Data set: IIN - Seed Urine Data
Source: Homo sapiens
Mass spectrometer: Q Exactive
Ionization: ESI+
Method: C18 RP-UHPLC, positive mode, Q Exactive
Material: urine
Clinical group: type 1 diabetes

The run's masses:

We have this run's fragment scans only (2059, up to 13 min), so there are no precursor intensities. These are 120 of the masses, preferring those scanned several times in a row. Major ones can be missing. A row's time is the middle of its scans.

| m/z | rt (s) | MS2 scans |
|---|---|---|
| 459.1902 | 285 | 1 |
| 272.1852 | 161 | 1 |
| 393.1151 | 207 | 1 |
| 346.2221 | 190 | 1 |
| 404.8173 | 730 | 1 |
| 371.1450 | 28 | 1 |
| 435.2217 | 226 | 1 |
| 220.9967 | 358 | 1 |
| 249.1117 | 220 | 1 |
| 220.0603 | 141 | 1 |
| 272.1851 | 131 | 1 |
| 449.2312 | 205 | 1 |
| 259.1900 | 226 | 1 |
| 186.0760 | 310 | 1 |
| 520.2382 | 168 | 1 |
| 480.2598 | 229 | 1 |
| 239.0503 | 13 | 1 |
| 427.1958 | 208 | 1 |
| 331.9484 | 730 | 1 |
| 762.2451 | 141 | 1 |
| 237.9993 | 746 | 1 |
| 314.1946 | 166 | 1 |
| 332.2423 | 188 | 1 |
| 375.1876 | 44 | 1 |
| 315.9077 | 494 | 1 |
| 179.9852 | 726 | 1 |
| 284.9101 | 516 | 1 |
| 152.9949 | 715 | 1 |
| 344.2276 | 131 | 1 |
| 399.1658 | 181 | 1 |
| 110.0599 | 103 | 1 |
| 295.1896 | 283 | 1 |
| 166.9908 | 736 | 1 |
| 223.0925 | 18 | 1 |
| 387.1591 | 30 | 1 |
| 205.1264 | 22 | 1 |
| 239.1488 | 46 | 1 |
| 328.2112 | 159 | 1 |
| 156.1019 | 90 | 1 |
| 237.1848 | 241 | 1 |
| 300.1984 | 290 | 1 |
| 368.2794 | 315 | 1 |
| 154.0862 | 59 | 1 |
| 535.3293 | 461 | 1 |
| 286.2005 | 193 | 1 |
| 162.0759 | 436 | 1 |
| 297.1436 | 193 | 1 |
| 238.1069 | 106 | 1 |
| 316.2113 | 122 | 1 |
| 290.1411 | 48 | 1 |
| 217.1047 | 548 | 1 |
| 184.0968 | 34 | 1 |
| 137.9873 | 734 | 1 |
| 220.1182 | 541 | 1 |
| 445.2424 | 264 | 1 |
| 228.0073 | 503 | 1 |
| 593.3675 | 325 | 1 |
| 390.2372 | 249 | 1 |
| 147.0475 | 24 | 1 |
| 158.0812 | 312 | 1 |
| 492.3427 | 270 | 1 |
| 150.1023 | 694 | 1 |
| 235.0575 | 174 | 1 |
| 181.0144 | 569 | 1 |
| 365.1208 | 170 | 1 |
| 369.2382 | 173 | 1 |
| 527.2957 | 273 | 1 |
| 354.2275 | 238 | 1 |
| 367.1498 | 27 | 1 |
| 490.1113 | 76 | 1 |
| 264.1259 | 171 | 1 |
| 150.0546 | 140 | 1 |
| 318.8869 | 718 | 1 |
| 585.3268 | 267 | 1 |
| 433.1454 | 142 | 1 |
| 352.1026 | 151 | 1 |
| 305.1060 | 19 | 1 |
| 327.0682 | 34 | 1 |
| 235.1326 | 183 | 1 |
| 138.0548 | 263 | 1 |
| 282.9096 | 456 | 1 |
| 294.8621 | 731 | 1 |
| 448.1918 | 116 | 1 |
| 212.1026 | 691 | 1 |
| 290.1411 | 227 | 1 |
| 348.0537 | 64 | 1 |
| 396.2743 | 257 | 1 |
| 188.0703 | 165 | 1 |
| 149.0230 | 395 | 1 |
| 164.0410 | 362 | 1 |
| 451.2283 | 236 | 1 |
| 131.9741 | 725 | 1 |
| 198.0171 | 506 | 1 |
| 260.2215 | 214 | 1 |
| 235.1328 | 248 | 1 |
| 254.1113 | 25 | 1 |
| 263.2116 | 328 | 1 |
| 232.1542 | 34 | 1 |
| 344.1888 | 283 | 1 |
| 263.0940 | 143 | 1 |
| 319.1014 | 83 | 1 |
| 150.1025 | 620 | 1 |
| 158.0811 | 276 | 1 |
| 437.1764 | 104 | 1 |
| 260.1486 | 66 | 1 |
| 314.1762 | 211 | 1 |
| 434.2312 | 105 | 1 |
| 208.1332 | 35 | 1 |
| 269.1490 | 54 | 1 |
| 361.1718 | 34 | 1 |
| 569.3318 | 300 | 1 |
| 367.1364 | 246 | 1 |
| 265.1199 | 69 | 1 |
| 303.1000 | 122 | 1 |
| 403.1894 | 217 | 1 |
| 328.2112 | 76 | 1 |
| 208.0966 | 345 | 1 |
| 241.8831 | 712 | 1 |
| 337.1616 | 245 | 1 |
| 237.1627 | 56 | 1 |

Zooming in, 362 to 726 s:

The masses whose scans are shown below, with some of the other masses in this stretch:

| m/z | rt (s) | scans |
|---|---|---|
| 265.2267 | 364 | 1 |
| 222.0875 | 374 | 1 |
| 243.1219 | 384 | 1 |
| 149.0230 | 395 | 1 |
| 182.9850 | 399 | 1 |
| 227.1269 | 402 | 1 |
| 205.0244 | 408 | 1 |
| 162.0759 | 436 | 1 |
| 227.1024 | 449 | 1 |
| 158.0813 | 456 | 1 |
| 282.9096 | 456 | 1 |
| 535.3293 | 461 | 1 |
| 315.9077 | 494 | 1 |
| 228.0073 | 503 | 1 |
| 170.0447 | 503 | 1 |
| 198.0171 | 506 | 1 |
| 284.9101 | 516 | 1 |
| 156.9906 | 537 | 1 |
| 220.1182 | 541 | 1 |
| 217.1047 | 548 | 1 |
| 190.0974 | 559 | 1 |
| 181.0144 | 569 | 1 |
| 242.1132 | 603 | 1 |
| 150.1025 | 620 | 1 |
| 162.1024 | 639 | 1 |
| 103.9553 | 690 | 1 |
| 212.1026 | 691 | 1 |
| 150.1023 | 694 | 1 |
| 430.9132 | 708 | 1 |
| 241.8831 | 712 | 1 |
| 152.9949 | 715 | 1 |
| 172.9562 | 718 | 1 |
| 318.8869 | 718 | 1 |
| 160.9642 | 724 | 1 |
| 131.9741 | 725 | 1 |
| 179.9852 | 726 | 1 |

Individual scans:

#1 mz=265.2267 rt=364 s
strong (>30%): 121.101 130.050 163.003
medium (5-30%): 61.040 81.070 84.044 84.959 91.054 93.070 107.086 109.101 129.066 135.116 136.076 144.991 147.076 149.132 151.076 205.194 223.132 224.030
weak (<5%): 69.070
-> Small ions: 149.132 C11H17+, 136.076 C8H10NO+, 135.116 C10H15+, 121.101 C9H13+, 109.101 C8H13+, 107.086 C8H11+, 93.070 C7H9+, 91.054 C7H7+, 84.044 C4H6NO+, 81.070 C6H9+. Possible markers: 84.044 (glutamate or glutamine fragment).

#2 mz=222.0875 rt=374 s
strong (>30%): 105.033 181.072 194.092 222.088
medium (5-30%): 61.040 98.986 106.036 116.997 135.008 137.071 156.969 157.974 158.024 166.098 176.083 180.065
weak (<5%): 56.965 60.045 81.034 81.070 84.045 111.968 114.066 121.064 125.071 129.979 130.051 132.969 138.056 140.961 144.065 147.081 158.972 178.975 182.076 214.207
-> Losses from the precursor: CO to 194.092. Small ions: 137.071 C7H9N2O+.

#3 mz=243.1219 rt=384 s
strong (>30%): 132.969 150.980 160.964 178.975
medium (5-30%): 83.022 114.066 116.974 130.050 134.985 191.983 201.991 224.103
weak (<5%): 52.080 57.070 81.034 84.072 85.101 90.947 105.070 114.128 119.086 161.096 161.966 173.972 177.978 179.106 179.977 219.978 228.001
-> Small ions: 114.066 C4H8N3O+.

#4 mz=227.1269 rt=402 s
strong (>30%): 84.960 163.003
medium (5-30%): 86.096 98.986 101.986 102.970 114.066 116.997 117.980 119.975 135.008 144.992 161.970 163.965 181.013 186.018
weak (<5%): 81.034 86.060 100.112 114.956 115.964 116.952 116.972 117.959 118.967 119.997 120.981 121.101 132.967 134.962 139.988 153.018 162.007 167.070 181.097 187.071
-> Small ions: 114.066 C4H8N3O+, 86.096 C5H12N+.

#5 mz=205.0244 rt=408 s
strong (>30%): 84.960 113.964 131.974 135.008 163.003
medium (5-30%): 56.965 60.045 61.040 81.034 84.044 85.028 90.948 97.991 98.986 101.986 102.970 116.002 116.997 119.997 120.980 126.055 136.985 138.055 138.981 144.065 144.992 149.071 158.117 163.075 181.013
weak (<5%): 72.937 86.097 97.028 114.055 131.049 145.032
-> Reads as inorganic or metal-containing ion.

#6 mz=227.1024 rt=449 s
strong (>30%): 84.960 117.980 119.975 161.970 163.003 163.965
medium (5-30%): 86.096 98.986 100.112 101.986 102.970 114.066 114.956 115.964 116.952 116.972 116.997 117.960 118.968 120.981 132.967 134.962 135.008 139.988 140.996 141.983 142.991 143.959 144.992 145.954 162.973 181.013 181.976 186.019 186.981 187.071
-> Small ions: 100.112 C6H14N+, 86.096 C5H12N+.

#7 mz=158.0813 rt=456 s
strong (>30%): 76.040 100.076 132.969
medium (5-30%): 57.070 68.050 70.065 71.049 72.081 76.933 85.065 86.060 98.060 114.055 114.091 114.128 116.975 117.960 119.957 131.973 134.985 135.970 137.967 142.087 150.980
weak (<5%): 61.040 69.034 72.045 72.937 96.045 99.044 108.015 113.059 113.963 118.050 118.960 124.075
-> Ion C7H12NO3+, likely [M+H]+ of C7H11NO3; structure open.
Assigned peaks:
118.050 C4H8NO3+ (loss of C3H4)
114.091 C6H12NO+ (loss of CO2)
114.055 C5H8NO2+ (loss of C2H4O)
113.059 C6H9O2+ (loss of CH3NO)
100.076 C5H10NO+ (loss of C2H2O2)
98.060 C5H8NO+ (loss of C2H4O2)
96.045 C5H6NO+ (loss of C2H6O2)
86.060 C4H8NO+ (loss of C3H4O2)
85.065 C5H9O+ (loss of C2H3NO2)
76.040 C2H6NO2+ (loss of C5H6O)
72.081 C4H10N+ (loss of C3H2O3)
71.049 C4H7O+ (loss of C3H5NO2)
70.065 C4H8N+ (loss of C3H4O3)
69.034 C4H5O+ (loss of C3H7NO2)
68.050 C4H6N+ (loss of C3H6O3)
57.070 C4H9+

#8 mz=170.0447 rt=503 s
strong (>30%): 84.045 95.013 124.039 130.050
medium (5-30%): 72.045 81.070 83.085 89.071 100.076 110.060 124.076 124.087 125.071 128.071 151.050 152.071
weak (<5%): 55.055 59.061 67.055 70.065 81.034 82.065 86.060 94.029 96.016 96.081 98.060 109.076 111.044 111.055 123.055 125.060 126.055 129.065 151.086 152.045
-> Likely N-(2-furoyl)glycine, O=C(O)CNC(=O)c1ccco1 or a close isomer (C7H7NO4, [M+H]+).
Assigned peaks:
124.039 C6H6NO2+ (loss of CH2O2)
111.044 C6H7O2+ (loss of CHNO2)
98.060 C5H8NO+ (loss of C2O3)
95.013 C5H3O2+ (loss of C2H5NO2)
84.045 C4H6NO+ (loss of C3H2O3)
82.065 C5H8N+ (loss of C2O4)
72.045 C3H6NO+ (loss of C4H2O3)
70.065 C4H8N+ (loss of C3O4)
Structure candidates for C7H7NO4 [M+H]+, most likely first:
N-(2-furoyl)glycine, O=C(O)CNC(=O)c1ccco1 (49%)
something else (51%)

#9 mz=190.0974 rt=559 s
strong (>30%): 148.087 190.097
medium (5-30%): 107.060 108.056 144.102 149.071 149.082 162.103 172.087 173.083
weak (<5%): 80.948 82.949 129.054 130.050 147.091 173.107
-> Ion C10H12N3O+, likely [M+H]+ of C10H11N3O; structure open.
Assigned peaks:
190.097 precursor
172.087 C10H10N3+ (loss of H2O)
162.103 C9H12N3+ (loss of CO)
149.071 C8H9N2O+ (loss of C2H3N)
148.087 C8H10N3+ (loss of C2H2O)
147.091 C9H11N2+ (loss of HNCO)
108.056 C5H6N3+ (loss of C5H6O)
107.060 C6H7N2+ (loss of C4H5NO)
Structure candidates for C10H11N3O [M+H]+, most likely first:
Cc1cc(C)n2c(=O)cc(C)nc2n1 (in silico) (10%)
something else (90%)

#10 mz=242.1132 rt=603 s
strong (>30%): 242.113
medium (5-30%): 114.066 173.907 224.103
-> Ion C10H16N3O4+, likely [M+H]+ of C10H15N3O4; structure open.
Assigned peaks:
242.113 precursor
224.103 C10H14N3O3+ (loss of H2O)
114.066 C4H8N3O+

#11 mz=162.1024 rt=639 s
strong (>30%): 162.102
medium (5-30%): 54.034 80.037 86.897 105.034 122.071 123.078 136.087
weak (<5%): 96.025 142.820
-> Ion C9H12N3+, likely [M+H]+ of C9H11N3; structure open.
Assigned peaks:
162.102 precursor
136.087 C7H10N3+ (loss of C2H2)
123.078 C6H9N3+•
122.071 C6H8N3+ (loss of C3H4)
80.037 C4H4N2+•
54.034 C3H4N+

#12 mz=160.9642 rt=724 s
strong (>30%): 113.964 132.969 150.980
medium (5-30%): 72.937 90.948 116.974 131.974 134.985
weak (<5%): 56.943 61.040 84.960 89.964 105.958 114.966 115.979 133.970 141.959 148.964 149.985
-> Reads as inorganic or metal-containing ion.

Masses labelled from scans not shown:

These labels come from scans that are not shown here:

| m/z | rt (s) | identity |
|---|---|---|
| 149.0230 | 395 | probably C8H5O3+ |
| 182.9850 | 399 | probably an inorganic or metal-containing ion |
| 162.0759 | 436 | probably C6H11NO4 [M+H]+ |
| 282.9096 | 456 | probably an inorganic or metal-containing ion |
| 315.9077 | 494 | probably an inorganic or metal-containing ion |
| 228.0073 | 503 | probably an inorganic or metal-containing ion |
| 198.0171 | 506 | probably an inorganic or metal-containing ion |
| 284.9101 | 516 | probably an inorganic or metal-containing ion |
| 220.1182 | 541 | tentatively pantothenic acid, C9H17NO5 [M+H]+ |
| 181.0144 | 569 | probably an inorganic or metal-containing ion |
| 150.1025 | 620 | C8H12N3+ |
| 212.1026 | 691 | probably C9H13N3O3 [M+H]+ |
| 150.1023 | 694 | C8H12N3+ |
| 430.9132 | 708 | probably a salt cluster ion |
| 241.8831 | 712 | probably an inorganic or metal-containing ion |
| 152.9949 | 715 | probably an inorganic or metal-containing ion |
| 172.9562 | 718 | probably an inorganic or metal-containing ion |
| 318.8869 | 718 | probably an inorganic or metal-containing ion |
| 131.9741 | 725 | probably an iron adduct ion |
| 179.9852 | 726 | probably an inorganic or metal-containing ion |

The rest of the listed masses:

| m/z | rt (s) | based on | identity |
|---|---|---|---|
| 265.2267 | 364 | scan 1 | unassigned |
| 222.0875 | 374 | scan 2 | unassigned |
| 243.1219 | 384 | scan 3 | unassigned |
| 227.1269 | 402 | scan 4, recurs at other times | unassigned (perhaps background, or a peak's tail) |
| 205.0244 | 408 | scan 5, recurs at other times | probably an inorganic or metal-containing ion (perhaps background, or a peak's tail) |
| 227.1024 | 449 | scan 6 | unassigned |
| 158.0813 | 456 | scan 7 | probably C7H11NO3 [M+H]+ |
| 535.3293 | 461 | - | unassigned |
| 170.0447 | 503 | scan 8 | likely N-(2-furoyl)glycine or an isomer, C7H7NO4 [M+H]+ |
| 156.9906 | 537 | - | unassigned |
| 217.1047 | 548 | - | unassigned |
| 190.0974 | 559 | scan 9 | probably C10H11N3O [M+H]+ |
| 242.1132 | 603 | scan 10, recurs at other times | probably C10H15N3O4 [M+H]+ (perhaps background, or a peak's tail) |
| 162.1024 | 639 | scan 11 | probably C9H11N3 [M+H]+ |
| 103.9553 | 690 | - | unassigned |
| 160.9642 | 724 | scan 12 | probably an inorganic or metal-containing ion |